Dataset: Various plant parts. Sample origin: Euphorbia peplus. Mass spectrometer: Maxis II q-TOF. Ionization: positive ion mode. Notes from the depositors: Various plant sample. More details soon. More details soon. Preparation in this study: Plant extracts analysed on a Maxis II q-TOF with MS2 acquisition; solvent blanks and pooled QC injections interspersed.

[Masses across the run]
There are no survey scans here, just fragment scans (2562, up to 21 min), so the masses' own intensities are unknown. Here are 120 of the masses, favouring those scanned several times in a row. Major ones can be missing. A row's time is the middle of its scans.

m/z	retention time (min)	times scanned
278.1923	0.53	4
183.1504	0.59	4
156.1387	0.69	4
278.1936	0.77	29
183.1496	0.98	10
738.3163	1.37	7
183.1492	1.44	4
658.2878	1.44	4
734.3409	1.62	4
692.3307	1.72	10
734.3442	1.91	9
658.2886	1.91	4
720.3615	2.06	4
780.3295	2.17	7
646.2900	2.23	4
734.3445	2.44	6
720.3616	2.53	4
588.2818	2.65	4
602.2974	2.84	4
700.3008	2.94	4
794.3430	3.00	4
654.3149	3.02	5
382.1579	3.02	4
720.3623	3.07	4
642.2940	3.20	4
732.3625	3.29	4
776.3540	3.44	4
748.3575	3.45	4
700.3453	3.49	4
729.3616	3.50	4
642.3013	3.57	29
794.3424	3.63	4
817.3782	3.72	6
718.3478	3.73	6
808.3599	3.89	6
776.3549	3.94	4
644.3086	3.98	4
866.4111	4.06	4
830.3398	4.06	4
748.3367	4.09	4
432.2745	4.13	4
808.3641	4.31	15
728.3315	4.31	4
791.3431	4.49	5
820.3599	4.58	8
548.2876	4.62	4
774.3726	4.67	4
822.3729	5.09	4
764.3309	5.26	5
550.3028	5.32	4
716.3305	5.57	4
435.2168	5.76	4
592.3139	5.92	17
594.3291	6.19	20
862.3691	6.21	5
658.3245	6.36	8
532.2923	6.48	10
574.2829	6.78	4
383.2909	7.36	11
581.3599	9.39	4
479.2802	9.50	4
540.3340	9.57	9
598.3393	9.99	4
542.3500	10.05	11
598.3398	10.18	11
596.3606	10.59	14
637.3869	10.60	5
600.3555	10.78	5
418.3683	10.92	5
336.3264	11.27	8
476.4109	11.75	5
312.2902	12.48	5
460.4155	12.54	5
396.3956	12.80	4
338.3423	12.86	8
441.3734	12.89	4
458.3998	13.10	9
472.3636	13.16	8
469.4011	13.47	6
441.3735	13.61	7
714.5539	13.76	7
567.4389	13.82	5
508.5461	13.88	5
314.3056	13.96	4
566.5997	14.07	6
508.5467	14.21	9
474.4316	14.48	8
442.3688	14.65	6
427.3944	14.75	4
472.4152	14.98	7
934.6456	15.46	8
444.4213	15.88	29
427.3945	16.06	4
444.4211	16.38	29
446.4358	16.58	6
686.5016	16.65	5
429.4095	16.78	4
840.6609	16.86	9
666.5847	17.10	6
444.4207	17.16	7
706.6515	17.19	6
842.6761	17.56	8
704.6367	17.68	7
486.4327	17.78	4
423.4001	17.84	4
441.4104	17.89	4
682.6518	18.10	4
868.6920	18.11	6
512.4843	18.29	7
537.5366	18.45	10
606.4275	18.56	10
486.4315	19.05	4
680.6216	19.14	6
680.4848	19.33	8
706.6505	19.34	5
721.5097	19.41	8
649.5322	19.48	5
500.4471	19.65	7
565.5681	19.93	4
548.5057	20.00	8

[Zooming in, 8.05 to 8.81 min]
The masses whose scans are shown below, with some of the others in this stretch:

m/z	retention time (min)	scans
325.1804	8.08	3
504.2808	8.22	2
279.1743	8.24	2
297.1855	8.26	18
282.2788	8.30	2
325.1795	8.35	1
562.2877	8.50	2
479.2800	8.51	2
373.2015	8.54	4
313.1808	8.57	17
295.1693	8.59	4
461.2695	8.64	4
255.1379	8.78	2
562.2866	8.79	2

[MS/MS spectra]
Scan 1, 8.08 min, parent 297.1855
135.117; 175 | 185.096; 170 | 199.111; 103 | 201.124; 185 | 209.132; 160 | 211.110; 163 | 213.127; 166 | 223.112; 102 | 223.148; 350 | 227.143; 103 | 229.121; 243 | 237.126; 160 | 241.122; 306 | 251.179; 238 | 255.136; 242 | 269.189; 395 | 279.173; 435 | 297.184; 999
The ion is C20H25O2+.
Assigned peaks:
135.117 C10H15+ loss of C10H10O2
185.096 C13H13O+ loss of C7H12O
199.111 C14H15O+ loss of C6H10O
209.132 C16H17+ loss of C4H8O2
211.110 C15H15O+ loss of C5H10O
213.127 C15H17O+ loss of C5H8O
223.112 C16H15O+ loss of C4H10O
223.148 C17H19+ loss of C3H6O2
227.143 C16H19O+ loss of C4H6O
229.121 C15H17O2+ loss of C5H8
237.126 C17H17O+ loss of C3H8O
241.122 C16H17O2+ loss of C4H8
251.179 C19H23+ loss of CH2O2
255.136 C17H19O2+ loss of C3H6
269.189 C19H25O+ loss of CO
279.173 C20H23O+ loss of H2O
297.184 precursor

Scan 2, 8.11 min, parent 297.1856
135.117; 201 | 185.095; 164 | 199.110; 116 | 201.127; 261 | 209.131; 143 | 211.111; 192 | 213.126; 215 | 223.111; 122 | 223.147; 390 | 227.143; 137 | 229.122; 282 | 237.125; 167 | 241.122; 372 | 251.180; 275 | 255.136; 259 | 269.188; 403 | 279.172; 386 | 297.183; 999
The ion is C20H25O2+.
Assigned peaks:
135.117 C10H15+ loss of C10H10O2
185.095 C13H13O+ loss of C7H12O
199.110 C14H15O+ loss of C6H10O
201.127 C14H17O+ loss of C6H8O
209.131 C16H17+ loss of C4H8O2
211.111 C15H15O+ loss of C5H10O
213.126 C15H17O+ loss of C5H8O
223.111 C16H15O+ loss of C4H10O
223.147 C17H19+ loss of C3H6O2
227.143 C16H19O+ loss of C4H6O
229.122 C15H17O2+ loss of C5H8
237.125 C17H17O+ loss of C3H8O
241.122 C16H17O2+ loss of C4H8
251.180 C19H23+ loss of CH2O2
255.136 C17H19O2+ loss of C3H6
269.188 C19H25O+ loss of CO
279.172 C20H23O+ loss of H2O
297.183 precursor

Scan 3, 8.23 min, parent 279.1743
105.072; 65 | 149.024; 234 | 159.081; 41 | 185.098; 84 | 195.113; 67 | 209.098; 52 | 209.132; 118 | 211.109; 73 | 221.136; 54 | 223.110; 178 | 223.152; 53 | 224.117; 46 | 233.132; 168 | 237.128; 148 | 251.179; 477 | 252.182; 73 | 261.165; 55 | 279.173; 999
Tentative composition C20H23O+.
Assigned peaks:
159.081 C11H11O+ loss of C9H12
209.132 C16H17+ loss of C4H6O
211.109 C15H15O+ loss of C5H8
223.110 C16H15O+ loss of C4H8
233.132 C18H17+ loss of C2H6O
237.128 C17H17O+ loss of C3H6
251.179 C19H23+ loss of CO
261.165 C20H21+ loss of H2O
279.173 precursor

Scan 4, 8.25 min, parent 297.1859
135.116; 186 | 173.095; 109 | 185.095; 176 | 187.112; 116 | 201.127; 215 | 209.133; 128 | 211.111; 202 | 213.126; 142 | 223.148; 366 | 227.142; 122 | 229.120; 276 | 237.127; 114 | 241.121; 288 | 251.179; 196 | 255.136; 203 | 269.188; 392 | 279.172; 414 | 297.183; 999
The ion is C20H25O2+.
Assigned peaks:
135.116 C10H15+ loss of C10H10O2
173.095 C12H13O+ loss of C8H12O
185.095 C13H13O+ loss of C7H12O
187.112 C13H15O+ loss of C7H10O
201.127 C14H17O+ loss of C6H8O
209.133 C16H17+ loss of C4H8O2
211.111 C15H15O+ loss of C5H10O
213.126 C15H17O+ loss of C5H8O
223.148 C17H19+ loss of C3H6O2
227.142 C16H19O+ loss of C4H6O
229.120 C15H17O2+ loss of C5H8
237.127 C17H17O+ loss of C3H8O
241.121 C16H17O2+ loss of C4H8
251.179 C19H23+ loss of CH2O2
255.136 C17H19O2+ loss of C3H6
269.188 C19H25O+ loss of CO
279.172 C20H23O+ loss of H2O
297.183 precursor

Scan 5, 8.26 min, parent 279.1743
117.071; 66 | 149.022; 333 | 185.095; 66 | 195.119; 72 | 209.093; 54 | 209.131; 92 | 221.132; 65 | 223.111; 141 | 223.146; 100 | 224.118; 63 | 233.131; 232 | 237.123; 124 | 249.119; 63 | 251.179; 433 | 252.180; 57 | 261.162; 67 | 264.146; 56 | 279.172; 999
The ion is C20H23O+. This ion alone may not settle the call.
Assigned peaks:
117.071 C9H9+ loss of C11H14O
185.095 C13H13O+ loss of C7H10
209.131 C16H17+ loss of C4H6O
221.132 C17H17+ loss of C3H6O
223.111 C16H15O+ loss of C4H8
223.146 C17H19+ loss of C3H4O
233.131 C18H17+ loss of C2H6O
251.179 C19H23+ loss of CO
261.162 C20H21+ loss of H2O
279.172 precursor

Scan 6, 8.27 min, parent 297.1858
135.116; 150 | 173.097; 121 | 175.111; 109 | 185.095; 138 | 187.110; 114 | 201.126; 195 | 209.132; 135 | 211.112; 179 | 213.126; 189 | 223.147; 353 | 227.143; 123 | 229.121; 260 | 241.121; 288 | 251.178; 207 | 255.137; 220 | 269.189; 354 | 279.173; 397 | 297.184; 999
The ion is C20H25O2+.
Assigned peaks:
135.116 C10H15+ loss of C10H10O2
173.097 C12H13O+ loss of C8H12O
175.111 C12H15O+ loss of C8H10O
185.095 C13H13O+ loss of C7H12O
187.110 C13H15O+ loss of C7H10O
201.126 C14H17O+ loss of C6H8O
209.132 C16H17+ loss of C4H8O2
211.112 C15H15O+ loss of C5H10O
213.126 C15H17O+ loss of C5H8O
223.147 C17H19+ loss of C3H6O2
227.143 C16H19O+ loss of C4H6O
229.121 C15H17O2+ loss of C5H8
241.121 C16H17O2+ loss of C4H8
251.178 C19H23+ loss of CH2O2
255.137 C17H19O2+ loss of C3H6
269.189 C19H25O+ loss of CO
279.173 C20H23O+ loss of H2O
297.184 precursor

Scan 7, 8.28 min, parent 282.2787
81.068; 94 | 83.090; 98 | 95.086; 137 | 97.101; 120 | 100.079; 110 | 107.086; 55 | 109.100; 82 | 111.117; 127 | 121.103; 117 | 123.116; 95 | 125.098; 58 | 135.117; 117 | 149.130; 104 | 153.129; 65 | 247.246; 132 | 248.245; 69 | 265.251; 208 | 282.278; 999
The ion is C18H36NO+.
Assigned peaks:
81.068 C6H9+
95.086 C7H11+ loss of C11H25NO
97.101 C7H13+ loss of C11H23NO
107.086 C8H11+
109.100 C8H13+ loss of C10H23NO
111.117 C8H15+ loss of C10H21NO
123.116 C9H15+ loss of C9H21NO
125.098 C8H13O+ loss of C10H23N
135.117 C10H15+
265.251 C18H33O+ loss of NH3
282.278 precursor

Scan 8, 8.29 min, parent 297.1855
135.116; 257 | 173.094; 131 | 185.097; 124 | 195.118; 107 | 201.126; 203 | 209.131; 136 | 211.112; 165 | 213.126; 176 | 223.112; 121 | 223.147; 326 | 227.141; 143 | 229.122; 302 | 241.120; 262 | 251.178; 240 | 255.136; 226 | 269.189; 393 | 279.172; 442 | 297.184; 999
The ion is C20H25O2+.
Assigned peaks:
135.116 C10H15+ loss of C10H10O2
173.094 C12H13O+ loss of C8H12O
185.097 C13H13O+ loss of C7H12O
195.118 C15H15+ loss of C5H10O2
201.126 C14H17O+ loss of C6H8O
209.131 C16H17+ loss of C4H8O2
211.112 C15H15O+ loss of C5H10O
213.126 C15H17O+ loss of C5H8O
223.112 C16H15O+ loss of C4H10O
223.147 C17H19+ loss of C3H6O2
227.141 C16H19O+ loss of C4H6O
229.122 C15H17O2+ loss of C5H8
241.120 C16H17O2+ loss of C4H8
251.178 C19H23+ loss of CH2O2
255.136 C17H19O2+ loss of C3H6
269.189 C19H25O+ loss of CO
279.172 C20H23O+ loss of H2O
297.184 precursor

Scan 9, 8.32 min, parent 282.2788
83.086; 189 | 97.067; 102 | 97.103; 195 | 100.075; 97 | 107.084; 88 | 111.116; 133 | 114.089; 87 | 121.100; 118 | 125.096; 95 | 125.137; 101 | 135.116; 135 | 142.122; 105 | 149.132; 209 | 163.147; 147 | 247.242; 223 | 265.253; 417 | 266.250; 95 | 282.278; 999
Ion C18H36NO+, likely [M+H]+ of C18H35NO; structure open. Likely class: Fatty Acyls.
Assigned peaks:
83.086 C6H11+ loss of C12H25NO
100.075 C5H10NO+ loss of C13H26
107.084 C8H11+
111.116 C8H15+ loss of C10H21NO
121.100 C9H13+
125.096 C8H13O+ loss of C10H23N
135.116 C10H15+
142.122 C8H16NO+ loss of C10H20
149.132 C11H17+
247.242 C18H31+ loss of H2O + NH3
265.253 C18H33O+ loss of NH3
266.250 C17H32NO+ loss of CH4
282.278 precursor

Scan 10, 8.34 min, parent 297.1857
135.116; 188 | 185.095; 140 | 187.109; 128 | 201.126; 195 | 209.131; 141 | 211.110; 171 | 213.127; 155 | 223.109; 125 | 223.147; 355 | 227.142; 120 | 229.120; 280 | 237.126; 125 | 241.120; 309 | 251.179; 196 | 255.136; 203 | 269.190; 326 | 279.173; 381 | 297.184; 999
The ion is C20H25O2+.
Assigned peaks:
135.116 C10H15+ loss of C10H10O2
185.095 C13H13O+ loss of C7H12O
187.109 C13H15O+ loss of C7H10O
201.126 C14H17O+ loss of C6H8O
209.131 C16H17+ loss of C4H8O2
211.110 C15H15O+ loss of C5H10O
213.127 C15H17O+ loss of C5H8O
223.109 C16H15O+ loss of C4H10O
223.147 C17H19+ loss of C3H6O2
227.142 C16H19O+ loss of C4H6O
229.120 C15H17O2+ loss of C5H8
237.126 C17H17O+ loss of C3H8O
241.120 C16H17O2+ loss of C4H8
251.179 C19H23+ loss of CH2O2
255.136 C17H19O2+ loss of C3H6
269.190 C19H25O+ loss of CO
279.173 C20H23O+ loss of H2O
297.184 precursor

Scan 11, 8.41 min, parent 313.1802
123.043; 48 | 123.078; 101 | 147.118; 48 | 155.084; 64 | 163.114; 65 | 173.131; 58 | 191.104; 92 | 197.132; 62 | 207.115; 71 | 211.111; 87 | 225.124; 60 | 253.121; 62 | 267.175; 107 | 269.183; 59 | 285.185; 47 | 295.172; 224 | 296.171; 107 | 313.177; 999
Ion C20H25O3+, likely [M+H]+ of C20H24O3; structure open.
Assigned peaks:
123.043 C7H7O2+ loss of C13H18O
147.118 C11H15+ loss of C9H10O3
155.084 C12H11+ loss of C8H14O3
173.131 C13H17+ loss of C7H8O3
191.104 C12H15O2+ loss of C8H10O
197.132 C15H17+ loss of C5H8O3
207.115 C16H15+ loss of C4H10O3
211.111 C15H15O+ loss of C5H10O2
225.124 C16H17O+ loss of C4H8O2
253.121 C17H17O2+ loss of C3H8O
267.175 C19H23O+ loss of CH2O2
285.185 C19H25O2+ loss of CO
295.172 C20H23O2+ loss of H2O
313.177 precursor

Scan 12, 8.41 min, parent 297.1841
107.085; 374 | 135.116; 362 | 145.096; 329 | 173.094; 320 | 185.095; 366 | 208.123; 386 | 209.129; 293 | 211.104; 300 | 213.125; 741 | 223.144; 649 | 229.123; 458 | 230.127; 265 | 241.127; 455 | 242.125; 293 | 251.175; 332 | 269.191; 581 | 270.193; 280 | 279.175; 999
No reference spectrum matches. No formula scored well. Losses from the precursor: H2O to 279.175, CO to 269.191, C5H8 to 229.123.

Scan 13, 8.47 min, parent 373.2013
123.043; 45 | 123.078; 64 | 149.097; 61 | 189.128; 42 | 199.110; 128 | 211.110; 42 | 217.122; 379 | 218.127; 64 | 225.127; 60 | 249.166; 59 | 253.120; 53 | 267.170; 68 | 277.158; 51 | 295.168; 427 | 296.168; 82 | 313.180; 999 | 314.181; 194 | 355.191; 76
Ion C22H29O5+, likely [M+H]+ of C22H28O5; structure open.
Assigned peaks:
123.043 C7H7O2+
149.097 C10H13O+
189.128 C13H17O+ loss of C9H12O4
199.110 C14H15O+ loss of C8H14O4
211.110 C15H15O+ loss of C7H14O4
217.122 C14H17O2+ loss of C8H12O3
225.127 C16H17O+ loss of C6H12O4
253.120 C17H17O2+ loss of C5H12O3
277.158 C20H21O+
295.168 C20H23O2+ loss of C2H6O3
313.180 C20H25O3+ loss of C2H4O2
355.191 C22H27O4+ loss of H2O

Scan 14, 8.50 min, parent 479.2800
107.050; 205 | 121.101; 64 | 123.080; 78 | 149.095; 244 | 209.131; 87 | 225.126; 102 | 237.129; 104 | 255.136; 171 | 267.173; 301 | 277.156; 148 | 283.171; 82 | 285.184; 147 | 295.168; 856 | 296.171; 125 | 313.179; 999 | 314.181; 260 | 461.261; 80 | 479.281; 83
Ion C30H39O5+, likely [M+H]+ of C30H38O5; structure open. Likely class: Prenol lipids.
Assigned peaks:
107.050 C7H7O+
121.101 C9H13+
123.080 C8H11O+
149.095 C10H13O+
209.131 C16H17+
225.126 C16H17O+
237.129 C17H17O+
255.136 C17H19O2+
267.173 C19H23O+
277.156 C20H21O+
283.171 C19H23O2+ loss of C11H16O3
285.184 C19H25O2+ loss of C11H14O3
295.168 C20H23O2+ loss of C10H16O3
313.179 C20H25O3+ loss of C10H14O2
479.281 precursor

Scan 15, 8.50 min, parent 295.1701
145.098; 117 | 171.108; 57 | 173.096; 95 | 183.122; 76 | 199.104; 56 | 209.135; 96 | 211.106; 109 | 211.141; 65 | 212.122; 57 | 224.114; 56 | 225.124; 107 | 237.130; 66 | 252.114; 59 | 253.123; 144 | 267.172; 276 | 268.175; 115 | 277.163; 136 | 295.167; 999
Tentative composition C20H23O2+.

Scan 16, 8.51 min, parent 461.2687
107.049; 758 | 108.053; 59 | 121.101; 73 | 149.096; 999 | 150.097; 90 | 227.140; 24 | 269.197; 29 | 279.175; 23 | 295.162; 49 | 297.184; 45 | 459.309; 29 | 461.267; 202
The ion is C30H37O4+. This ion alone may not settle the call.
Assigned peaks:
107.049 C7H7O+
121.101 C9H13+
149.096 C10H13O+
297.184 C20H25O2+ loss of C10H12O2
461.267 precursor

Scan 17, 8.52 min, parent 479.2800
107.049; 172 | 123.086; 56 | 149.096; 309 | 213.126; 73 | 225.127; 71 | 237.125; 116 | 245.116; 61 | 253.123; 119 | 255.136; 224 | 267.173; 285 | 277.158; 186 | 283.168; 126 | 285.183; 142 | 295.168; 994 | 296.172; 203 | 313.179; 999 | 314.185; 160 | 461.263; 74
Ion C30H39O5+, likely [M+H]+ of C30H38O5; structure open. Likely class: Prenol lipids.
Assigned peaks:
107.049 C7H7O+
149.096 C10H13O+
213.126 C15H17O+
225.127 C16H17O+
237.125 C17H17O+
245.116 C15H17O3+
253.123 C17H17O2+
255.136 C17H19O2+
267.173 C19H23O+
277.158 C20H21O+
283.168 C19H23O2+ loss of C11H16O3
285.183 C19H25O2+ loss of C11H14O3
295.168 C20H23O2+ loss of C10H16O3
313.179 C20H25O3+ loss of C10H14O2
461.263 C30H37O4+ loss of H2O

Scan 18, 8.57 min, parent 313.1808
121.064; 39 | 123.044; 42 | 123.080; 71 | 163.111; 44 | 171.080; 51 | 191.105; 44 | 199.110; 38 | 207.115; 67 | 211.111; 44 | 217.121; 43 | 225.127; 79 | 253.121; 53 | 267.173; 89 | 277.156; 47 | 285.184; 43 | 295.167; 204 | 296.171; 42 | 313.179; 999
Tentative composition C20H25O3+.
Assigned peaks:
121.064 C8H9O+ loss of C12H16O2
123.044 C7H7O2+ loss of C13H18O
123.080 C8H11O+ loss of C12H14O2
163.111 C11H15O+ loss of C9H10O2
171.080 C12H11O+ loss of C8H14O2
191.105 C12H15O2+ loss of C8H10O
199.110 C14H15O+ loss of C6H10O2
207.115 C16H15+ loss of C4H10O3
211.111 C15H15O+ loss of C5H10O2
217.121 C14H17O2+ loss of C6H8O
225.127 C16H17O+ loss of C4H8O2
253.121 C17H17O2+ loss of C3H8O
267.173 C19H23O+ loss of CH2O2
277.156 C20H21O+ loss of 2 H2O
285.184 C19H25O2+ loss of CO
295.167 C20H23O2+ loss of H2O
313.179 precursor

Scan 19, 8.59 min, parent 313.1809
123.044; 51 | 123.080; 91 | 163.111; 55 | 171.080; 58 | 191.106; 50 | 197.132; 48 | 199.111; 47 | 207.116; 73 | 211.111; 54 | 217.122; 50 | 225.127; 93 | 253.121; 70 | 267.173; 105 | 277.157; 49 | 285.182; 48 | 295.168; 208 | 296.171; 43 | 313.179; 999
Tentative composition C20H25O3+.
Assigned peaks:
123.044 C7H7O2+ loss of C13H18O
123.080 C8H11O+ loss of C12H14O2
163.111 C11H15O+ loss of C9H10O2
171.080 C12H11O+ loss of C8H14O2
191.106 C12H15O2+ loss of C8H10O
197.132 C15H17+ loss of C5H8O3
199.111 C14H15O+ loss of C6H10O2
207.116 C16H15+ loss of C4H10O3
211.111 C15H15O+ loss of C5H10O2
217.122 C14H17O2+ loss of C6H8O
225.127 C16H17O+ loss of C4H8O2
253.121 C17H17O2+ loss of C3H8O
267.173 C19H23O+ loss of CH2O2
277.157 C20H21O+ loss of 2 H2O
285.182 C19H25O2+ loss of CO
295.168 C20H23O2+ loss of H2O
313.179 precursor

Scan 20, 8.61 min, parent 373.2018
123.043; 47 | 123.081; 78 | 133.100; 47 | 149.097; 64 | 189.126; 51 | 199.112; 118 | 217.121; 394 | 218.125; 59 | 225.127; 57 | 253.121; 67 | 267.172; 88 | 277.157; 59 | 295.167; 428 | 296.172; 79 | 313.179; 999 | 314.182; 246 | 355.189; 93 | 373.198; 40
Ion C22H29O5+, likely [M+H]+ of C22H28O5; structure open.
Assigned peaks:
123.043 C7H7O2+
123.081 C8H11O+
133.100 C10H13+
149.097 C10H13O+
189.126 C13H17O+ loss of C9H12O4
199.112 C14H15O+ loss of C8H14O4
217.121 C14H17O2+ loss of C8H12O3
225.127 C16H17O+ loss of C6H12O4
253.121 C17H17O2+ loss of C5H12O3
267.172 C19H23O+ loss of C3H6O4
277.157 C20H21O+
295.167 C20H23O2+ loss of C2H6O3
313.179 C20H25O3+ loss of C2H4O2
355.189 C22H27O4+ loss of H2O
373.198 precursor

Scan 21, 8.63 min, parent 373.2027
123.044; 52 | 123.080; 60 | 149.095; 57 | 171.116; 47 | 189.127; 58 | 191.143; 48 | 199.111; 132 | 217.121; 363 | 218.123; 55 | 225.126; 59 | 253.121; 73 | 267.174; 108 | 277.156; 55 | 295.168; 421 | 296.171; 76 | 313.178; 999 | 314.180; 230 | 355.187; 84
Ion C22H29O5+, likely [M+H]+ of C22H28O5; structure open.
Assigned peaks:
123.044 C7H7O2+
123.080 C8H11O+
149.095 C10H13O+
171.116 C13H15+
189.127 C13H17O+ loss of C9H12O4
191.143 C13H19O+ loss of C9H10O4
199.111 C14H15O+ loss of C8H14O4
217.121 C14H17O2+ loss of C8H12O3
225.126 C16H17O+ loss of C6H12O4
253.121 C17H17O2+ loss of C5H12O3
267.174 C19H23O+ loss of C3H6O4
277.156 C20H21O+
295.168 C20H23O2+ loss of C2H6O3
313.178 C20H25O3+ loss of C2H4O2
355.187 C22H27O4+ loss of H2O

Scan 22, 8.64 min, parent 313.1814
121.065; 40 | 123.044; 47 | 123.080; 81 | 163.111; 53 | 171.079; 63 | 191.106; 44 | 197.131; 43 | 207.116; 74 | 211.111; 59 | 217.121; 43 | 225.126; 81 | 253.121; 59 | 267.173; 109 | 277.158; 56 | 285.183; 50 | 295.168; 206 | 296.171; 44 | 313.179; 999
Tentative composition C20H25O3+.
Assigned peaks:
121.065 C8H9O+ loss of C12H16O2
123.044 C7H7O2+ loss of C13H18O
123.080 C8H11O+ loss of C12H14O2
163.111 C11H15O+ loss of C9H10O2
171.079 C12H11O+ loss of C8H14O2
191.106 C12H15O2+ loss of C8H10O
197.131 C15H17+ loss of C5H8O3
207.116 C16H15+ loss of C4H10O3
211.111 C15H15O+ loss of C5H10O2
217.121 C14H17O2+ loss of C6H8O
225.126 C16H17O+ loss of C4H8O2
253.121 C17H17O2+ loss of C3H8O
267.173 C19H23O+ loss of CH2O2
277.158 C20H21O+ loss of 2 H2O
285.183 C19H25O2+ loss of CO
295.168 C20H23O2+ loss of H2O
313.179 precursor

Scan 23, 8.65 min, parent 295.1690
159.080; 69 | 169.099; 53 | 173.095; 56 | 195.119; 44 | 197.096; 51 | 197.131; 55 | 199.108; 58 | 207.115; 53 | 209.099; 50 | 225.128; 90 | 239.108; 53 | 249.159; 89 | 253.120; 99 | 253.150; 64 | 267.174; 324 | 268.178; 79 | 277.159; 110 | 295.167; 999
The ion is C20H23O2+. A better scan would help confirm this.
Assigned peaks:
159.080 C11H11O+ loss of C9H12O
169.099 C13H13+ loss of C7H10O2
173.095 C12H13O+ loss of C8H10O
197.096 C14H13O+ loss of C6H10O
197.131 C15H17+ loss of C5H6O2
207.115 C16H15+ loss of C4H8O2
225.128 C16H17O+ loss of C4H6O
239.108 C16H15O2+ loss of C4H8
253.120 C17H17O2+ loss of C3H6
267.174 C19H23O+ loss of CO
277.159 C20H21O+ loss of H2O
295.167 precursor

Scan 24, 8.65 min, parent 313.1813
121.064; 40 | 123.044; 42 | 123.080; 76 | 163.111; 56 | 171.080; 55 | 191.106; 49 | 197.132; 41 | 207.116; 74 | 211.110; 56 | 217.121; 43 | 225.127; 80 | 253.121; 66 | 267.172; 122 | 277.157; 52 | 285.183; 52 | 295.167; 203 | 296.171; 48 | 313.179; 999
Tentative composition C20H25O3+.
Assigned peaks:
121.064 C8H9O+ loss of C12H16O2
123.044 C7H7O2+ loss of C13H18O
123.080 C8H11O+ loss of C12H14O2
163.111 C11H15O+ loss of C9H10O2
171.080 C12H11O+ loss of C8H14O2
191.106 C12H15O2+ loss of C8H10O
197.132 C15H17+ loss of C5H8O3
207.116 C16H15+ loss of C4H10O3
211.110 C15H15O+ loss of C5H10O2
217.121 C14H17O2+ loss of C6H8O
225.127 C16H17O+ loss of C4H8O2
253.121 C17H17O2+ loss of C3H8O
267.172 C19H23O+ loss of CH2O2
277.157 C20H21O+ loss of 2 H2O
285.183 C19H25O2+ loss of CO
295.167 C20H23O2+ loss of H2O
313.179 precursor

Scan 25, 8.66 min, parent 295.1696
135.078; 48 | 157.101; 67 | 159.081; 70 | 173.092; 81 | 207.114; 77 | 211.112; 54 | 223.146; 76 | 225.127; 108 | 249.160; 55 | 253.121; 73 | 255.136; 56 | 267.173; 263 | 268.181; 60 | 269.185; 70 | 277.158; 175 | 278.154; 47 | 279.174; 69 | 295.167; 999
The ion is C20H23O2+.
Assigned peaks:
135.078 C9H11O+ loss of C11H12O
157.101 C12H13+ loss of C8H10O2
159.081 C11H11O+ loss of C9H12O
207.114 C16H15+ loss of C4H8O2
211.112 C15H15O+ loss of C5H8O
223.146 C17H19+ loss of C3H4O2
225.127 C16H17O+ loss of C4H6O
249.160 C19H21+ loss of CH2O2
253.121 C17H17O2+ loss of C3H6
255.136 C17H19O2+ loss of C3H4
267.173 C19H23O+ loss of CO
277.158 C20H21O+ loss of H2O
295.167 precursor

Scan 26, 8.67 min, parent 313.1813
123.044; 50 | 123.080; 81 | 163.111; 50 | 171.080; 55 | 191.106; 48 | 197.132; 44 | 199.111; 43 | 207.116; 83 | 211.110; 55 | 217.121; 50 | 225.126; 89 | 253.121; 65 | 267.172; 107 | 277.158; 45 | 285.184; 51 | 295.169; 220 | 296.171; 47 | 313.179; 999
Tentative composition C20H25O3+.
Assigned peaks:
123.044 C7H7O2+ loss of C13H18O
123.080 C8H11O+ loss of C12H14O2
163.111 C11H15O+ loss of C9H10O2
171.080 C12H11O+ loss of C8H14O2
191.106 C12H15O2+ loss of C8H10O
197.132 C15H17+ loss of C5H8O3
199.111 C14H15O+ loss of C6H10O2
207.116 C16H15+ loss of C4H10O3
211.110 C15H15O+ loss of C5H10O2
217.121 C14H17O2+ loss of C6H8O
225.126 C16H17O+ loss of C4H8O2
253.121 C17H17O2+ loss of C3H8O
267.172 C19H23O+ loss of CH2O2
277.158 C20H21O+ loss of 2 H2O
285.184 C19H25O2+ loss of CO
295.169 C20H23O2+ loss of H2O
313.179 precursor

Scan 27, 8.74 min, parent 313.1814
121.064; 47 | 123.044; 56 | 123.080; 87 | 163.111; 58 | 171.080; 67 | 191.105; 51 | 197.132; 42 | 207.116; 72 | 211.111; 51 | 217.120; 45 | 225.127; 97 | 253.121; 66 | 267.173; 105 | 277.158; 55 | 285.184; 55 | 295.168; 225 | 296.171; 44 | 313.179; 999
Tentative composition C20H25O3+.
Assigned peaks:
121.064 C8H9O+ loss of C12H16O2
123.044 C7H7O2+ loss of C13H18O
123.080 C8H11O+ loss of C12H14O2
163.111 C11H15O+ loss of C9H10O2
171.080 C12H11O+ loss of C8H14O2
191.105 C12H15O2+ loss of C8H10O
197.132 C15H17+ loss of C5H8O3
207.116 C16H15+ loss of C4H10O3
211.111 C15H15O+ loss of C5H10O2
217.120 C14H17O2+ loss of C6H8O
225.127 C16H17O+ loss of C4H8O2
253.121 C17H17O2+ loss of C3H8O
267.173 C19H23O+ loss of CH2O2
277.158 C20H21O+ loss of 2 H2O
285.184 C19H25O2+ loss of CO
295.168 C20H23O2+ loss of H2O
313.179 precursor

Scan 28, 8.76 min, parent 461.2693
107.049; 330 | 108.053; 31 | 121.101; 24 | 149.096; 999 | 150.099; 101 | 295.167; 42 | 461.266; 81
The ion is C30H37O4+. This ion alone may not settle the call.
Assigned peaks:
107.049 C7H7O+
149.096 C10H13O+
295.167 C20H23O2+ loss of C10H14O2
461.266 precursor

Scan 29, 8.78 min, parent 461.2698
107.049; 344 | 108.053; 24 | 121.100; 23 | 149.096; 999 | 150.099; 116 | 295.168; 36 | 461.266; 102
Tentative composition C30H37O4+. This ion alone may not settle the call.
Assigned peaks:
107.049 C7H7O+
149.096 C10H13O+
461.266 precursor

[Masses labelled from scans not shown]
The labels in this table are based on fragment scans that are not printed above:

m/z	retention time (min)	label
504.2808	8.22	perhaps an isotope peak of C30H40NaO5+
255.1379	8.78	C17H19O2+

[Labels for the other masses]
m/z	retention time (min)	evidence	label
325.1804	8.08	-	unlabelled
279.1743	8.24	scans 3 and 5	tentatively C20H23O+
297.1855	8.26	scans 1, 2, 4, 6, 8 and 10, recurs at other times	C20H25O2+ (perhaps background, or a peak's tail)
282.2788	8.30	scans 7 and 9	probably C18H35NO [M+H]+
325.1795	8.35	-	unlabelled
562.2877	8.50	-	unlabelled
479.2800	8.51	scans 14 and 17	probably C30H38O5 [M+H]+
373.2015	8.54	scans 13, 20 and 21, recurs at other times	probably C22H28O5 [M+H]+ (perhaps background, or a peak's tail)
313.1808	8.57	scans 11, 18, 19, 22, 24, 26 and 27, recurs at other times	probably C20H24O3 [M+H]+ (perhaps background, or a peak's tail)
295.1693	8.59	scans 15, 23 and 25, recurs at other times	tentatively C20H23O2+ (perhaps background, or a peak's tail)
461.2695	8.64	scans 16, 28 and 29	probably C30H37O4+
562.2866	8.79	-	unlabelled